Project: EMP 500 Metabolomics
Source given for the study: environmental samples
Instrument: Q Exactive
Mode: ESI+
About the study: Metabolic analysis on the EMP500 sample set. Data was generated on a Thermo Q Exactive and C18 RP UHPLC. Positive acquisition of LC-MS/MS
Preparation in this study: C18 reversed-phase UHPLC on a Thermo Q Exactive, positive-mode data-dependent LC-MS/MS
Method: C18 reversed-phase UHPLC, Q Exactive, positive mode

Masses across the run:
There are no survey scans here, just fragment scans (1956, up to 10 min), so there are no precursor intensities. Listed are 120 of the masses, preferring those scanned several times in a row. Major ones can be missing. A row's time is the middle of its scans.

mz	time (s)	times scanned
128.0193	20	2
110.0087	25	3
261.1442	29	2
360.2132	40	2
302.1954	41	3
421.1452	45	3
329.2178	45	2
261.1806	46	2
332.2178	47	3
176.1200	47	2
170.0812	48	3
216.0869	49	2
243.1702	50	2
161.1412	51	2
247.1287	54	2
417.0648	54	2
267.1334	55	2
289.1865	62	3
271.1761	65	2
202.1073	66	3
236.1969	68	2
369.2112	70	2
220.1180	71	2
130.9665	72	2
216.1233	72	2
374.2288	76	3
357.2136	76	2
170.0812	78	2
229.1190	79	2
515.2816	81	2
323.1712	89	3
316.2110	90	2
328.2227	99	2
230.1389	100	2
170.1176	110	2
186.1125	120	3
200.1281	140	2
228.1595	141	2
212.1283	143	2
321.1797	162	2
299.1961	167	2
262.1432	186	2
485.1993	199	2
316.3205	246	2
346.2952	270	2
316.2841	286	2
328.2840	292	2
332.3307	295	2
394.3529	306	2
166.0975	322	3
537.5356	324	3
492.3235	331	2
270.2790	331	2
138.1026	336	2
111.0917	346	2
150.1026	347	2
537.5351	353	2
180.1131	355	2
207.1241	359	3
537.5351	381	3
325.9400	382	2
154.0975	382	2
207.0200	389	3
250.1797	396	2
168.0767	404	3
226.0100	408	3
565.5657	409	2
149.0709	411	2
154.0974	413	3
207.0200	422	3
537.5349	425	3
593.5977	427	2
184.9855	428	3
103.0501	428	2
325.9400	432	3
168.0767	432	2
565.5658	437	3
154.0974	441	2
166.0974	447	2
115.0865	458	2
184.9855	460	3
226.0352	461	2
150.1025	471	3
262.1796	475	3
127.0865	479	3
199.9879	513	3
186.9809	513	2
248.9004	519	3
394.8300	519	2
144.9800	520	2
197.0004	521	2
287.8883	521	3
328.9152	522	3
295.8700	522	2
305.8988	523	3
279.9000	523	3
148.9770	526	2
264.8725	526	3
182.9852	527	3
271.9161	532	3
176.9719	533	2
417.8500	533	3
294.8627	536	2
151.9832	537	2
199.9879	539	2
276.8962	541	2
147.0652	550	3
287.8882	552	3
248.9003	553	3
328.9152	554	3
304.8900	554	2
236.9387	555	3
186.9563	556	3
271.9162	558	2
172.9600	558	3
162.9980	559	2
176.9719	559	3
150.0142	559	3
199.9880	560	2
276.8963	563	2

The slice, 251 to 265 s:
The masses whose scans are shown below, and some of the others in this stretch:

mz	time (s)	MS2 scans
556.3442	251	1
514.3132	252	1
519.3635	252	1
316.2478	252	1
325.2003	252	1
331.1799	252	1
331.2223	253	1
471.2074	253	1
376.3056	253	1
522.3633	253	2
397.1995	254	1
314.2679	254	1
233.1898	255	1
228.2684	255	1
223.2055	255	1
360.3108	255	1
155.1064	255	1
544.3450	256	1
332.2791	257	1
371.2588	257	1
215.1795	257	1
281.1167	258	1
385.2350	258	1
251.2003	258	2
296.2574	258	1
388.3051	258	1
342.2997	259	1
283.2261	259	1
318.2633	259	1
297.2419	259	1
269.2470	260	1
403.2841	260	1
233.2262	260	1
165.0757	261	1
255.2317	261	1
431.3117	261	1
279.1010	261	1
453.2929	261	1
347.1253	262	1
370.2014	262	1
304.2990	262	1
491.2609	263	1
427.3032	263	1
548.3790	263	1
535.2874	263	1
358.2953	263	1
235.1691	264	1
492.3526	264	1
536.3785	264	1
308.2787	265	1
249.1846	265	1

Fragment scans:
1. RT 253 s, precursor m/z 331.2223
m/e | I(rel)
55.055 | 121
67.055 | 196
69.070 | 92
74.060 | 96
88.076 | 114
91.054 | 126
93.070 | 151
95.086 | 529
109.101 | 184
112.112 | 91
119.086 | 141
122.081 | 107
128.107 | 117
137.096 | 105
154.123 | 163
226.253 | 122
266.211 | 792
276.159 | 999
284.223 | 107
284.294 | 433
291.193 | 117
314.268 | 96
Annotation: By mass alone: 154.123 C9H16NO+, 128.107 C7H14NO+, 122.081 C4H12NO3+, 119.086 C9H11+, 112.112 C7H14N+, 109.101 C8H13+, 95.086 C7H11+, 93.070 C7H9+, 91.054 C7H7+, 88.076 C4H10NO+, 74.060 C3H8NO+, 69.070 C5H9+, 67.055 C5H7+, 55.055 C4H7+. Formula candidates: C16H31N2O5+, score 0.16.

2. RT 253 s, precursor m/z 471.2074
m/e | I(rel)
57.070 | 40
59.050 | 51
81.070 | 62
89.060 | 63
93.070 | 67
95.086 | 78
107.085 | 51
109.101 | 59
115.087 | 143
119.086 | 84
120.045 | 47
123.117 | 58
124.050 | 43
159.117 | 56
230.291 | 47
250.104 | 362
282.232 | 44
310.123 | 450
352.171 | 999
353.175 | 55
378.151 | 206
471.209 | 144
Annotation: Likely formula C29H27FN2O3 ([M+H]+, ion C29H28FN2O3+). Estimated probability 0.97. Class: Pyrroles.
Structure candidates for C29H27FN2O3 [M+H]+, most likely first:
CC(C)c1c(C(=O)Nc2ccccc2)c(-c2ccccc2)c(-c2ccc(F)cc2)n1CCC(=O)O (in silico), p=0.16
something else, p=0.84
Peak assignments:
m/z 471.209 C29H28FN2O3+ precursor
m/z 250.104 C17H13FN+
m/z 159.117 C12H15+
m/z 123.117 C9H15+
m/z 119.086 C9H11+
m/z 115.087 C5H11N2O+
m/z 109.101 C8H13+
m/z 107.085 C8H11+
m/z 95.086 C7H11+
m/z 93.070 C7H9+
m/z 81.070 C6H9+
m/z 59.050 C3H7O+
m/z 57.070 C4H9+

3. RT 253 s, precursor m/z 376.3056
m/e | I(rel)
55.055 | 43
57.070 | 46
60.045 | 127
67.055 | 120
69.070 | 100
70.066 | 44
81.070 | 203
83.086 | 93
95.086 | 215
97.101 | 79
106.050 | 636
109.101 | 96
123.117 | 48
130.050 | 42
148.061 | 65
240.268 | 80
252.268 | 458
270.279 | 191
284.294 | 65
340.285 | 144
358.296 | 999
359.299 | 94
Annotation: Tentatively the lipid Cer 20:0;O4 (C20H41NO5, [M+H]+). Estimated probability 0.55.
Peak assignments:
m/z 358.296 C20H40NO4+ loss of H2O
m/z 340.285 C20H38NO3+ loss of 2 H2O
m/z 284.294 C18H38NO+ loss of C2H4O4
m/z 270.279 C17H36NO+ loss of C3H6O4
m/z 252.268 C17H34N+ loss of C3H8O5
m/z 240.268 C16H34N+ loss of C4H8O5
m/z 148.061 C5H10NO4+
m/z 130.050 C5H8NO3+
m/z 123.117 C9H15+
m/z 109.101 C8H13+
m/z 106.050 C3H8NO3+
m/z 97.101 C7H13+
m/z 95.086 C7H11+
m/z 83.086 C6H11+
m/z 81.070 C6H9+
m/z 70.066 C4H8N+
m/z 69.070 C5H9+
m/z 67.055 C5H7+
m/z 60.045 C2H6NO+
m/z 57.070 C4H9+
m/z 55.055 C4H7+

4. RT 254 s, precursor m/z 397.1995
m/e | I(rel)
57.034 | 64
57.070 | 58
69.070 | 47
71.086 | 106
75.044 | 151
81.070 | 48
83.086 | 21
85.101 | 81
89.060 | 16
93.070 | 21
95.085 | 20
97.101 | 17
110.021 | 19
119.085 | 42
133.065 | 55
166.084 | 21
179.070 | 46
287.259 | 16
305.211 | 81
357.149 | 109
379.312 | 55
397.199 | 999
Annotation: Tentative composition C22H30NaO5+. A better scan would help confirm this. Estimated probability 0.76.
Peak assignments:
m/z 397.199 C22H30NaO5+ precursor
m/z 305.211 C19H29O3+ loss of C3HNaO2
m/z 179.070 C10H11O3+
m/z 133.065 C9H9O+
m/z 119.085 C9H11+
m/z 97.101 C7H13+
m/z 95.085 C7H11+
m/z 93.070 C7H9+
m/z 85.101 C6H13+
m/z 83.086 C6H11+
m/z 81.070 C6H9+
m/z 75.044 C3H7O2+
m/z 71.086 C5H11+
m/z 69.070 C5H9+
m/z 57.070 C4H9+
m/z 57.034 C3H5O+

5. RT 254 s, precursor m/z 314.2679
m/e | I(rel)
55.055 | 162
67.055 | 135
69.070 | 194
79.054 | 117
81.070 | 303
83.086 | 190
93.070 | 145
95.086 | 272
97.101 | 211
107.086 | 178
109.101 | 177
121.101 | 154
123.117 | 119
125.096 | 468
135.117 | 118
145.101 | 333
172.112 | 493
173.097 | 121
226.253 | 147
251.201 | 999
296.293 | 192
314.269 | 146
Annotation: Likely formula C18H32O3 ([M+NH4]+, ion C18H36NO3+). Estimated probability 0.75.
Peak assignments:
m/z 314.269 C18H36NO3+ precursor
m/z 251.201 C16H27O2+
m/z 226.253 C15H32N+ loss of C3H4O3
m/z 145.101 C11H13+
m/z 135.117 C10H15+
m/z 125.096 C8H13O+ loss of C10H23NO2
m/z 123.117 C9H15+ loss of C9H21NO3
m/z 121.101 C9H13+
m/z 109.101 C8H13+
m/z 107.086 C8H11+
m/z 97.101 C7H13+
m/z 95.086 C7H11+
m/z 93.070 C7H9+
m/z 83.086 C6H11+
m/z 81.070 C6H9+
m/z 79.054 C6H7+
m/z 69.070 C5H9+
m/z 67.055 C5H7+
m/z 55.055 C4H7+

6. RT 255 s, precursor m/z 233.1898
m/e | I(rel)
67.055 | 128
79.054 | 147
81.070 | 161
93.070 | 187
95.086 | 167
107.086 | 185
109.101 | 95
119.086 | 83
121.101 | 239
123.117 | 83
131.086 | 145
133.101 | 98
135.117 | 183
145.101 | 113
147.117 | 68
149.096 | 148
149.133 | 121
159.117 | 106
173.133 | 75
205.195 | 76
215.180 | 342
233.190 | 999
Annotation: The ion is C16H25O+. Estimated probability 1.00.
Peak assignments:
m/z 233.190 C16H25O+ precursor
m/z 215.180 C16H23+ loss of H2O
m/z 205.195 C15H25+ loss of CO
m/z 173.133 C13H17+ loss of C3H8O
m/z 159.117 C12H15+ loss of C4H10O
m/z 149.133 C11H17+ loss of C5H8O
m/z 149.096 C10H13O+ loss of C6H12
m/z 147.117 C11H15+ loss of C5H10O
m/z 145.101 C11H13+ loss of C5H12O
m/z 135.117 C10H15+ loss of C6H10O
m/z 133.101 C10H13+ loss of C6H12O
m/z 131.086 C10H11+ loss of C6H14O
m/z 123.117 C9H15+ loss of C7H10O
m/z 121.101 C9H13+ loss of C7H12O
m/z 119.086 C9H11+ loss of C7H14O
m/z 109.101 C8H13+ loss of C8H12O
m/z 107.086 C8H11+ loss of C8H14O
m/z 95.086 C7H11+ loss of C9H14O
m/z 93.070 C7H9+ loss of C9H16O
m/z 81.070 C6H9+ loss of C10H16O
m/z 79.054 C6H7+ loss of C10H18O
m/z 67.055 C5H7+ loss of C11H18O

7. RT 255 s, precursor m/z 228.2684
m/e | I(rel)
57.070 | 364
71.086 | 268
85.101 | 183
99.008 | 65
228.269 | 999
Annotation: The ion is C15H34N+. Estimated probability 1.00. Class: Organonitrogen compounds.
Peak assignments:
m/z 228.269 C15H34N+ precursor
m/z 85.101 C6H13+ loss of C9H21N
m/z 71.086 C5H11+ loss of C10H23N
m/z 57.070 C4H9+ loss of C11H25N

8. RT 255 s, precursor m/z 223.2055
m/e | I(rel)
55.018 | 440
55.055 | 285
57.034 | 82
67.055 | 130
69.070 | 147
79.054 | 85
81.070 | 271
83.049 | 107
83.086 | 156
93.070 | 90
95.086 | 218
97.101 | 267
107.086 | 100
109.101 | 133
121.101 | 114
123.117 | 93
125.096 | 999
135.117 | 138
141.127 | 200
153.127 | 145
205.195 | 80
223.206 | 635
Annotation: The ion is C15H27O+. Estimated probability 1.00.
Peak assignments:
m/z 223.206 C15H27O+ precursor
m/z 205.195 C15H25+ loss of H2O
m/z 153.127 C10H17O+ loss of C5H10
m/z 141.127 C9H17O+ loss of C6H10
m/z 135.117 C10H15+ loss of C5H12O
m/z 125.096 C8H13O+ loss of C7H14
m/z 123.117 C9H15+ loss of C6H12O
m/z 121.101 C9H13+ loss of C6H14O
m/z 109.101 C8H13+ loss of C7H14O
m/z 107.086 C8H11+ loss of C7H16O
m/z 97.101 C7H13+ loss of C8H14O
m/z 95.086 C7H11+ loss of C8H16O
m/z 93.070 C7H9+ loss of C8H18O
m/z 83.086 C6H11+ loss of C9H16O
m/z 83.049 C5H7O+ loss of C10H20
m/z 81.070 C6H9+ loss of C9H18O
m/z 79.054 C6H7+ loss of C9H20O
m/z 69.070 C5H9+ loss of C10H18O
m/z 67.055 C5H7+ loss of C10H20O
m/z 57.034 C3H5O+ loss of C12H22
m/z 55.055 C4H7+ loss of C11H20O
m/z 55.018 C3H3O+ loss of C12H24

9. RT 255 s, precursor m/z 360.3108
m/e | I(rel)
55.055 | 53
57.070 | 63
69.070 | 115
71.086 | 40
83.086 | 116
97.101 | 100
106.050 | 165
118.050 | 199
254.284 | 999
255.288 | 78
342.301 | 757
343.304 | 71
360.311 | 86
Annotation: The ion is C20H42NO4+. Estimated probability 0.99.
Peak assignments:
m/z 360.311 C20H42NO4+ precursor
m/z 342.301 C20H40NO3+ loss of H2O
m/z 254.284 C17H36N+ loss of C3H6O4
m/z 118.050 C4H8NO3+
m/z 106.050 C3H8NO3+
m/z 97.101 C7H13+
m/z 83.086 C6H11+
m/z 71.086 C5H11+
m/z 69.070 C5H9+
m/z 57.070 C4H9+
m/z 55.055 C4H7+

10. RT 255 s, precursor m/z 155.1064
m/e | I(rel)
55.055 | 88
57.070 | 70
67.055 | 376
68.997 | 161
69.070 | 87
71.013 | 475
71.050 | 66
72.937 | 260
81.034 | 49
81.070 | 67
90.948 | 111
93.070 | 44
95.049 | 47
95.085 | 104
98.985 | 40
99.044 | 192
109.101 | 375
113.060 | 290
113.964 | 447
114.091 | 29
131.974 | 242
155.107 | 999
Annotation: Likely formula C9H14O2 ([M+H]+, ion C9H15O2+). Estimated probability 0.93.
Peak assignments:
m/z 155.107 C9H15O2+ precursor
m/z 113.060 C6H9O2+ loss of C3H6
m/z 109.101 C8H13+ loss of CH2O2
m/z 99.044 C5H7O2+ loss of C4H8
m/z 95.085 C7H11+ loss of C2H4O2
m/z 95.049 C6H7O+ loss of C3H8O
m/z 93.070 C7H9+ loss of C2H6O2
m/z 81.070 C6H9+ loss of C3H6O2
m/z 81.034 C5H5O+ loss of C4H10O
m/z 71.050 C4H7O+ loss of C5H8O
m/z 71.013 C3H3O2+ loss of C6H12
m/z 69.070 C5H9+ loss of C4H6O2
m/z 68.997 C3HO2+ loss of C6H14
m/z 67.055 C5H7+ loss of C4H8O2
m/z 57.070 C4H9+ loss of C5H6O2
m/z 55.055 C4H7+ loss of C5H8O2

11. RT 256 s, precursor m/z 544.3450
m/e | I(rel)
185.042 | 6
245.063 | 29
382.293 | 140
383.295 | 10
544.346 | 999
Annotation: Tentatively the lipid HexCer 20:0;O3 (C26H51NO9, [M+Na]+). Estimated probability 0.57.
Peak assignments:
m/z 544.346 C26H51NNaO9+ precursor
m/z 382.293 C20H41NNaO4+ loss of C6H10O5
m/z 245.063 C8H14NaO7+
m/z 185.042 C6H10NaO5+

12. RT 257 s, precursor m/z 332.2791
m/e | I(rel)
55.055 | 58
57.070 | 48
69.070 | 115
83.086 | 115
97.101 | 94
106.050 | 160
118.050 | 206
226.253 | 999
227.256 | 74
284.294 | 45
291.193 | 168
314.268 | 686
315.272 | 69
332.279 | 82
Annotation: Tentative composition C18H38NO4+. Estimated probability 0.63.
Peak assignments:
m/z 332.279 C18H38NO4+ precursor
m/z 314.268 C18H36NO3+ loss of H2O
m/z 226.253 C15H32N+ loss of C3H6O4
m/z 118.050 C4H8NO3+
m/z 106.050 C3H8NO3+
m/z 97.101 C7H13+
m/z 83.086 C6H11+
m/z 69.070 C5H9+
m/z 57.070 C4H9+
m/z 55.055 C4H7+

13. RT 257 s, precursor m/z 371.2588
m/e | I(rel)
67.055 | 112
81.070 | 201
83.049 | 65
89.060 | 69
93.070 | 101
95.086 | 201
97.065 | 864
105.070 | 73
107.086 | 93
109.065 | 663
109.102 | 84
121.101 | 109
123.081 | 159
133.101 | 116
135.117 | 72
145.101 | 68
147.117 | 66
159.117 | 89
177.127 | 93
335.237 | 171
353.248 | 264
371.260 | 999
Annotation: [M+H]+ of C24H34O3; a weak lead is CC(C=CC(=O)O)C1CCC2C3CCC4=CC(=O)CCC4(C)C3CCC12C or something close to it. Estimated probability 0.50. Class: Steroids and steroid derivatives.
Structure candidates for C24H34O3 [M+H]+, most likely first:
CC(C=CC(=O)O)C1CCC2C3CCC4=CC(=O)CCC4(C)C3CCC12C, p=0.40
CC1CCC2(C)C(CCC23CCC(=O)O3)C12CCC1=CC(=O)CCC1(C)C2, p=0.05
CC1C2C3CCC4=CC(=O)CCC4(C)C3CCC2(C)C2(CCC(=O)O2)C1C, p=0.03
something else, p=0.52
Peak assignments:
m/z 371.260 C24H35O3+ precursor
m/z 353.248 C24H33O2+ loss of H2O
m/z 335.237 C24H31O+ loss of 2 H2O
m/z 159.117 C12H15+
m/z 147.117 C11H15+
m/z 145.101 C11H13+
m/z 135.117 C10H15+
m/z 133.101 C10H13+
m/z 123.081 C8H11O+
m/z 121.101 C9H13+
m/z 109.102 C8H13+
m/z 109.065 C7H9O+
m/z 107.086 C8H11+
m/z 105.070 C8H9+
m/z 97.065 C6H9O+
m/z 95.086 C7H11+
m/z 93.070 C7H9+
m/z 83.049 C5H7O+
m/z 81.070 C6H9+
m/z 67.055 C5H7+

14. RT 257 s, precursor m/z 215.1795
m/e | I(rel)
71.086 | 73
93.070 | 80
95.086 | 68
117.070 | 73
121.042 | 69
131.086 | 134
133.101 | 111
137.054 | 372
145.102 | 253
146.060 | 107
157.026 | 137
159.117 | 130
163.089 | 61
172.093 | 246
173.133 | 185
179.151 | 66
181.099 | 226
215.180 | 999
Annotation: The ion is C16H23+. A better scan would help confirm this.

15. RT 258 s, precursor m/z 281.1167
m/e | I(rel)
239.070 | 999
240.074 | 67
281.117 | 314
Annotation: The ion is C18H17O3+. Estimated probability 1.00.
Structure candidates for C18H16O3 [M+H]+, most likely first:
ipriflavone, CC(C)Oc1ccc2c(=O)c(-c3ccccc3)coc2c1, p=0.16
7-hydroxy-3-phenyl-6-propan-2-ylchromen-4-one, CC(C)c1cc2c(=O)c(-c3ccccc3)coc2cc1O, p=0.05
something else, p=0.79
Peak assignments:
m/z 281.117 C18H17O3+ precursor
m/z 239.070 C15H11O3+ loss of C3H6

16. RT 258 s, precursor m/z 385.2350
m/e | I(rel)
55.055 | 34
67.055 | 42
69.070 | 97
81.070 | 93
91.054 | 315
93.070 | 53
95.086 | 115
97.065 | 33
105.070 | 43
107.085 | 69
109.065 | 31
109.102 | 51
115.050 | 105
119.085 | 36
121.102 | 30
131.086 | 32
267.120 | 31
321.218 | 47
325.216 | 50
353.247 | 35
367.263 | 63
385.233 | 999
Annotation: Likely formula C22H34O4 ([M+Na]+, ion C22H34NaO4+). Estimated probability 0.93.
Peak assignments:
m/z 385.233 C22H34NaO4+ precursor
m/z 321.218 C21H30NaO+ loss of CH2O2 + H2O
m/z 131.086 C10H11+
m/z 121.102 C9H13+
m/z 119.085 C9H11+
m/z 109.102 C8H13+
m/z 109.065 C7H9O+
m/z 107.085 C8H11+
m/z 105.070 C8H9+
m/z 97.065 C6H9O+
m/z 95.086 C7H11+
m/z 93.070 C7H9+
m/z 91.054 C7H7+
m/z 81.070 C6H9+
m/z 69.070 C5H9+
m/z 67.055 C5H7+
m/z 55.055 C4H7+

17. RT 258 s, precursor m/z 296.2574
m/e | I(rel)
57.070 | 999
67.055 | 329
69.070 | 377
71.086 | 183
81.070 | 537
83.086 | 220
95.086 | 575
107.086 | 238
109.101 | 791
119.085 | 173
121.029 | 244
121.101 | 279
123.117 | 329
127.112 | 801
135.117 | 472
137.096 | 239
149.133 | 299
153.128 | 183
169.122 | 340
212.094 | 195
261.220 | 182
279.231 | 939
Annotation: The ion is C18H34NO2+. Estimated probability 0.99.
Peak assignments:
m/z 279.231 C18H31O2+ loss of NH3
m/z 261.220 C18H29O+ loss of H2O + NH3
m/z 169.122 C10H17O2+ loss of C8H17N
m/z 153.128 C10H17O+ loss of C8H17NO
m/z 149.133 C11H17+ loss of C7H17NO2
m/z 137.096 C9H13O+ loss of C9H21NO
m/z 135.117 C10H15+ loss of C8H19NO2
m/z 127.112 C8H15O+ loss of C10H19NO
m/z 123.117 C9H15+ loss of C9H19NO2
m/z 121.101 C9H13+ loss of C9H21NO2
m/z 119.085 C9H11+
m/z 109.101 C8H13+ loss of C10H21NO2
m/z 107.086 C8H11+ loss of C10H23NO2
m/z 95.086 C7H11+
m/z 83.086 C6H11+
m/z 81.070 C6H9+
m/z 71.086 C5H11+
m/z 69.070 C5H9+
m/z 67.055 C5H7+
m/z 57.070 C4H9+

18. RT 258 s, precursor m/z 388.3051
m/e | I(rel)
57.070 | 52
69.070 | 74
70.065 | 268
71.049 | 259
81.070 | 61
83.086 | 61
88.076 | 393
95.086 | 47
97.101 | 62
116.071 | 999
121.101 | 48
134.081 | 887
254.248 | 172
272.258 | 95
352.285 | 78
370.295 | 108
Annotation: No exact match. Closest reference: 3-hydroxyhexadecanoyl glutamic acid, CCCCCCCCCCCCCC(O)CC(=O)NC(CCC(=O)O)C(=O)O ([M+H]+ 402.2850), shifted by -13.9793 (+H2 -O). That gives C21H41NO5 ([M+H]+). Reads as a carbonyl reduced to CH2. The link is tentative.
Peak assignments:
m/z 370.295 C21H40NO4+ loss of H2O
m/z 352.285 C21H38NO3+ loss of 2 H2O
m/z 254.248 C16H32NO+ loss of C5H10O4
m/z 134.081 C5H12NO3+
m/z 121.101 C9H13+
m/z 116.071 C5H10NO2+
m/z 97.101 C7H13+
m/z 95.086 C7H11+
m/z 88.076 C4H10NO+
m/z 83.086 C6H11+
m/z 81.070 C6H9+
m/z 71.049 C4H7O+
m/z 70.065 C4H8N+
m/z 69.070 C5H9+
m/z 57.070 C4H9+

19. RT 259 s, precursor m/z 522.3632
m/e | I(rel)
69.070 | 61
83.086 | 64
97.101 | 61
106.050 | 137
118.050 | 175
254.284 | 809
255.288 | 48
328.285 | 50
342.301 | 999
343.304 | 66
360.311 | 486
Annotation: Elutes with scan 11, and the two masses fit one molecule, C26H51NO9, as [M+Na]+ there and [M+H]+ here. That would make the ion C26H52NO9+.
Peak assignments:
m/z 360.311 C20H42NO4+ loss of C6H10O5
m/z 342.301 C20H40NO3+ loss of C6H12O6
m/z 328.285 C19H38NO3+ loss of C7H14O6
m/z 254.284 C17H36N+
m/z 118.050 C4H8NO3+
m/z 106.050 C3H8NO3+
m/z 97.101 C7H13+
m/z 83.086 C6H11+
m/z 69.070 C5H9+

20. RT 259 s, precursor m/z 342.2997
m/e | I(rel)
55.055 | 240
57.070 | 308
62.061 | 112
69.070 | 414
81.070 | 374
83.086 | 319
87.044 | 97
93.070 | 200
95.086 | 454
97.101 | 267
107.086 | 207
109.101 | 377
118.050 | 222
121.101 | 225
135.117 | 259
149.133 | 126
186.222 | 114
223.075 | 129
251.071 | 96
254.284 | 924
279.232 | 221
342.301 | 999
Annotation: The ion is C20H40NO3+. Estimated probability 0.99.
Peak assignments:
m/z 342.301 C20H40NO3+ precursor
m/z 279.232 C18H31O2+
m/z 254.284 C17H36N+ loss of C3H4O3
m/z 186.222 C12H28N+ loss of C8H12O3
m/z 149.133 C11H17+
m/z 135.117 C10H15+
m/z 121.101 C9H13+
m/z 118.050 C4H8NO3+
m/z 109.101 C8H13+
m/z 107.086 C8H11+
m/z 97.101 C7H13+
m/z 95.086 C7H11+
m/z 93.070 C7H9+
m/z 87.044 C4H7O2+
m/z 83.086 C6H11+
m/z 81.070 C6H9+
m/z 69.070 C5H9+
m/z 62.061 C2H8NO+
m/z 57.070 C4H9+
m/z 55.055 C4H7+

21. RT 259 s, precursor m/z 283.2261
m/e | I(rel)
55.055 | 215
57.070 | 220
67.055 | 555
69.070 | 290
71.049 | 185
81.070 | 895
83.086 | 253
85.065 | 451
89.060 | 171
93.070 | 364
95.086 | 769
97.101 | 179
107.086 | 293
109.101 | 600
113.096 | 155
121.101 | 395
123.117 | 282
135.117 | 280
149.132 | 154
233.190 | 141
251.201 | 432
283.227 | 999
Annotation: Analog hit: FA 18:3;O | [M+H]+ | delta -12.0000 | -C. Formula C17H30O3, [M+H]+. The link is tentative.
Peak assignments:
m/z 283.227 C17H31O3+ precursor
m/z 149.132 C11H17+ loss of C6H14O3
m/z 135.117 C10H15+ loss of C7H16O3
m/z 123.117 C9H15+ loss of C8H16O3
m/z 121.101 C9H13+ loss of C8H18O3
m/z 113.096 C7H13O+ loss of C10H18O2
m/z 109.101 C8H13+ loss of C9H18O3
m/z 107.086 C8H11+ loss of C9H20O3
m/z 97.101 C7H13+ loss of C10H18O3
m/z 95.086 C7H11+ loss of C10H20O3
m/z 93.070 C7H9+ loss of C10H22O3
m/z 85.065 C5H9O+ loss of C12H22O2
m/z 83.086 C6H11+
m/z 81.070 C6H9+
m/z 71.049 C4H7O+
m/z 69.070 C5H9+
m/z 67.055 C5H7+
m/z 57.070 C4H9+
m/z 55.055 C4H7+

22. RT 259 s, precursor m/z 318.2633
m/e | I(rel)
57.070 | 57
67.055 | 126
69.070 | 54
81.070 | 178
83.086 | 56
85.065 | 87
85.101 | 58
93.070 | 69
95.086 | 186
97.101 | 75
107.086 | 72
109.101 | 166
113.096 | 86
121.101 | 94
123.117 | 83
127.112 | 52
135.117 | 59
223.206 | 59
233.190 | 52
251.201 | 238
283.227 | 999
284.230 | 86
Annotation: Likely formula C17H32O4 ([M+NH4]+, ion C17H36NO4+). Estimated probability 0.98.
Peak assignments:
m/z 283.227 C17H31O3+ loss of H2O + NH3
m/z 251.201 C16H27O2+
m/z 233.190 C16H25O+
m/z 223.206 C15H27O+
m/z 135.117 C10H15+
m/z 127.112 C8H15O+ loss of C9H21NO3
m/z 123.117 C9H15+
m/z 121.101 C9H13+
m/z 113.096 C7H13O+
m/z 109.101 C8H13+
m/z 107.086 C8H11+
m/z 97.101 C7H13+
m/z 95.086 C7H11+
m/z 93.070 C7H9+
m/z 85.101 C6H13+
m/z 85.065 C5H9O+
m/z 83.086 C6H11+
m/z 81.070 C6H9+
m/z 69.070 C5H9+
m/z 67.055 C5H7+
m/z 57.070 C4H9+

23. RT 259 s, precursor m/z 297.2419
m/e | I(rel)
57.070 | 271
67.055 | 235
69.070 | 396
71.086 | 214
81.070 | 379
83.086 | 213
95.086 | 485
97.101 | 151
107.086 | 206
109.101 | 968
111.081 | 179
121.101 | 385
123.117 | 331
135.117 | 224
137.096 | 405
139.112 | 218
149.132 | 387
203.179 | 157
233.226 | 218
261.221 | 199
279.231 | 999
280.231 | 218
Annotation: The ion is C18H33O3+. Estimated probability 1.00.
Peak assignments:
m/z 279.231 C18H31O2+ loss of H2O
m/z 261.221 C18H29O+ loss of 2 H2O
m/z 233.226 C17H29+ loss of CH2O2 + H2O
m/z 203.179 C15H23+
m/z 149.132 C11H17+ loss of C7H16O3
m/z 139.112 C9H15O+ loss of C9H18O2
m/z 137.096 C9H13O+ loss of C9H20O2
m/z 135.117 C10H15+ loss of C8H18O3
m/z 123.117 C9H15+ loss of C9H18O3
m/z 121.101 C9H13+ loss of C9H20O3
m/z 111.081 C7H11O+ loss of C11H22O2
m/z 109.101 C8H13+ loss of C10H20O3
m/z 107.086 C8H11+ loss of C10H22O3
m/z 97.101 C7H13+
m/z 95.086 C7H11+
m/z 83.086 C6H11+
m/z 81.070 C6H9+
m/z 71.086 C5H11+
m/z 69.070 C5H9+
m/z 67.055 C5H7+
m/z 57.070 C4H9+

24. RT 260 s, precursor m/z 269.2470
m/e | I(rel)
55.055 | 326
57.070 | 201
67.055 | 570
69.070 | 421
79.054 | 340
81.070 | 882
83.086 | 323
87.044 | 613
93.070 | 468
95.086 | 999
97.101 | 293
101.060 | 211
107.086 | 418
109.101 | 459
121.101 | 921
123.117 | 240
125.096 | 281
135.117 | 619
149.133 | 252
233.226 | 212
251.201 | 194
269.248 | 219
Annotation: The ion is C17H33O2+. Estimated probability 1.00.
Peak assignments:
m/z 269.248 C17H33O2+ precursor
m/z 233.226 C17H29+ loss of 2 H2O
m/z 135.117 C10H15+
m/z 125.096 C8H13O+ loss of C9H20O
m/z 123.117 C9H15+ loss of C8H18O2
m/z 121.101 C9H13+
m/z 109.101 C8H13+ loss of C9H20O2
m/z 107.086 C8H11+
m/z 101.060 C5H9O2+ loss of C12H24
m/z 97.101 C7H13+ loss of C10H20O2
m/z 95.086 C7H11+ loss of C10H22O2
m/z 93.070 C7H9+
m/z 87.044 C4H7O2+ loss of C13H26
m/z 83.086 C6H11+ loss of C11H22O2
m/z 81.070 C6H9+ loss of C11H24O2
m/z 79.054 C6H7+
m/z 69.070 C5H9+
m/z 67.055 C5H7+
m/z 57.070 C4H9+
m/z 55.055 C4H7+

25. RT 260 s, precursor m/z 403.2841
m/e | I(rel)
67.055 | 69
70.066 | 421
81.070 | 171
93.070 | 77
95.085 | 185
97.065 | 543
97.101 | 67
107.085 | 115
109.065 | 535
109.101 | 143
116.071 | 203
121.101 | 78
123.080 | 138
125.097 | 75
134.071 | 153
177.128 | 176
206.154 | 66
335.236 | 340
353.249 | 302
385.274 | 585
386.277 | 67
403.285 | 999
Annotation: Mass differences fit H2O to 385.274. By mass alone: 134.071 C7H8N3+, 125.097 C8H13O+, 121.101 C9H13+, 116.071 C5H10NO2+, 109.101 C8H13+, 109.065 C7H9O+, 107.085 C8H11+, 97.101 C7H13+, 97.065 C6H9O+, 95.085 C7H11+, 93.070 C7H9+, 81.070 C6H9+, 70.066 C4H8N+, 67.055 C5H7+. Possible markers: 70.066 (proline immonium).

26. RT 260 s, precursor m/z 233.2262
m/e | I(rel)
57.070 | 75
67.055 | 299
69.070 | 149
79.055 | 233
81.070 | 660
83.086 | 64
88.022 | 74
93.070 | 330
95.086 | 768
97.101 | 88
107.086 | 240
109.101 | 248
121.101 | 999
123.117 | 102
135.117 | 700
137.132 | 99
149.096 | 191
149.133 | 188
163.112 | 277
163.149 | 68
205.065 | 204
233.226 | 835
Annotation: The ion is C17H29+. Estimated probability 1.00.
Structure candidates for C17H30O [M+H-H2O]+, most likely first:
heptadeca-7,9,12-trien-6-ol, CCCCC=CCC=CC=CC(O)CCCCC, p=0.11
C=CCCCCCC(O)C=CC=CCCCCC (in silico), p=0.04
something else, p=0.85
Peak assignments:
m/z 233.226 C17H29+ precursor
m/z 163.149 C12H19+ loss of C5H10
m/z 149.133 C11H17+ loss of C6H12
m/z 137.132 C10H17+ loss of C7H12
m/z 135.117 C10H15+ loss of C7H14
m/z 123.117 C9H15+ loss of C8H14
m/z 121.101 C9H13+ loss of C8H16
m/z 109.101 C8H13+ loss of C9H16
m/z 107.086 C8H11+ loss of C9H18
m/z 97.101 C7H13+ loss of C10H16
m/z 95.086 C7H11+ loss of C10H18
m/z 93.070 C7H9+ loss of C10H20
m/z 83.086 C6H11+ loss of C11H18
m/z 81.070 C6H9+ loss of C11H20
m/z 79.055 C6H7+ loss of C11H22
m/z 69.070 C5H9+ loss of C12H20
m/z 67.055 C5H7+ loss of C12H22
m/z 57.070 C4H9+ loss of C13H20

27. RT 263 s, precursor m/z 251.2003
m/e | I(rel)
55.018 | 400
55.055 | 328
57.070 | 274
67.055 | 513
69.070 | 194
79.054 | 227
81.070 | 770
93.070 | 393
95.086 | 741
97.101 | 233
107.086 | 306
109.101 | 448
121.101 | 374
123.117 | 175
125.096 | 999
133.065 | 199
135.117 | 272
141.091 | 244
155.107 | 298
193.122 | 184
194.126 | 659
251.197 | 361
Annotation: The ion is C16H27O2+. Estimated probability 1.00.
Peak assignments:
m/z 193.122 C12H17O2+ loss of C4H10
m/z 155.107 C9H15O2+ loss of C7H12
m/z 141.091 C8H13O2+ loss of C8H14
m/z 135.117 C10H15+ loss of C6H12O2
m/z 133.065 C9H9O+
m/z 125.096 C8H13O+ loss of C8H14O
m/z 123.117 C9H15+ loss of C7H12O2
m/z 121.101 C9H13+ loss of C7H14O2
m/z 109.101 C8H13+ loss of C8H14O2
m/z 107.086 C8H11+ loss of C8H16O2
m/z 97.101 C7H13+ loss of C9H14O2
m/z 95.086 C7H11+ loss of C9H16O2
m/z 93.070 C7H9+ loss of C9H18O2
m/z 81.070 C6H9+ loss of C10H18O2
m/z 79.054 C6H7+ loss of C10H20O2
m/z 69.070 C5H9+ loss of C11H18O2
m/z 67.055 C5H7+ loss of C11H20O2
m/z 57.070 C4H9+ loss of C12H18O2
m/z 55.055 C4H7+ loss of C12H20O2
m/z 55.018 C3H3O+ loss of C13H24O

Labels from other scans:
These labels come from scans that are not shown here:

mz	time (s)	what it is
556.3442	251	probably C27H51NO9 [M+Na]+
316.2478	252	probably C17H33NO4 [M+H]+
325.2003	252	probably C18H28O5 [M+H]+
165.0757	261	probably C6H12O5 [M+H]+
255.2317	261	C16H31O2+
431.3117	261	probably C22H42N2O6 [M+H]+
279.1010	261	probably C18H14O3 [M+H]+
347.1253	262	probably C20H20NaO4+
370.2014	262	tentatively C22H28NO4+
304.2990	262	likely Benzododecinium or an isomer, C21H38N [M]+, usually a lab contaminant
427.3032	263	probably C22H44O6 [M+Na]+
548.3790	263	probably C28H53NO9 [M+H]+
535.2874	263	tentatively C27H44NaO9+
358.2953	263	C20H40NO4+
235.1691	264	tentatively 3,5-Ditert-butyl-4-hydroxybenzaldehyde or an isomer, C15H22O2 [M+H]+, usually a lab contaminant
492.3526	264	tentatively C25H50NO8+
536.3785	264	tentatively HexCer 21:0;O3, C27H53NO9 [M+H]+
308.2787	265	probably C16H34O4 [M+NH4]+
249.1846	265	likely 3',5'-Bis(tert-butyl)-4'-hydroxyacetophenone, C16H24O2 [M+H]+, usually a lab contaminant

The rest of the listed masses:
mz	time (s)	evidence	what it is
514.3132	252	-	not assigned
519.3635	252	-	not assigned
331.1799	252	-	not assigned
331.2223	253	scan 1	not assigned
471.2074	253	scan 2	probably C29H27FN2O3 [M+H]+
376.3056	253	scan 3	tentatively Cer 20:0;O4, C20H41NO5 [M+H]+
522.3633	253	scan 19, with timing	probably [M+H]+ of the molecule that gives 544.3450 (tentatively HexCer 20:0;O3)
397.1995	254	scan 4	tentatively C22H30NaO5+
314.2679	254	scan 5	probably C18H32O3 [M+NH4]+
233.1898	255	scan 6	C16H25O+
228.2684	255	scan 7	C15H34N+
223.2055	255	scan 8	C15H27O+
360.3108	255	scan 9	C20H42NO4+
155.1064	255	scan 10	probably C9H14O2 [M+H]+
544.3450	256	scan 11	tentatively HexCer 20:0;O3, C26H51NO9 [M+Na]+
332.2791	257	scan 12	tentatively C18H38NO4+
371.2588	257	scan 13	tentatively CC(C=CC(=O)O)C1CCC2C3CCC4=CC(=O)CCC4(C)C3CCC12C or an isomer, C24H34O3 [M+H]+
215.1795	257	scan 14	probably C16H23+
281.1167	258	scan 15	C18H17O3+
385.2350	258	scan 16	probably C22H34O4 [M+Na]+
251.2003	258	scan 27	C16H27O2+
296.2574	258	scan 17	C18H34NO2+
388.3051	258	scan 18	probably C21H41NO5 [M+H]+
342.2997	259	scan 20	C20H40NO3+
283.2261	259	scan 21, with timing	probably [M+H-H2O]+ of the molecule that gives 318.2633 (C17H32O4)
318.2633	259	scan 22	probably C17H32O4 [M+NH4]+
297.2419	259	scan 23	C18H33O3+
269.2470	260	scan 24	C17H33O2+
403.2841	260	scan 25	not assigned
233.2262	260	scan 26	C17H29+
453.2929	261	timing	probably [M+Na]+ of the molecule that gives 431.3117 (C22H42N2O6)
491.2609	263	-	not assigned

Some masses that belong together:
- At 256 s, 2 masses probably come from one molecule, tentatively HexCer 20:0;O3 (C26H51NO9): 544.3450 [M+Na]+ and 522.3633 [M+H]+.
- At 259 s, 2 masses probably come from one molecule, C17H32O4: 318.2633 [M+NH4]+ and 283.2261 [M+H-H2O]+.
- At 261 s, 2 masses probably come from one molecule, C22H42N2O6: 431.3117 [M+H]+ and 453.2929 [M+Na]+.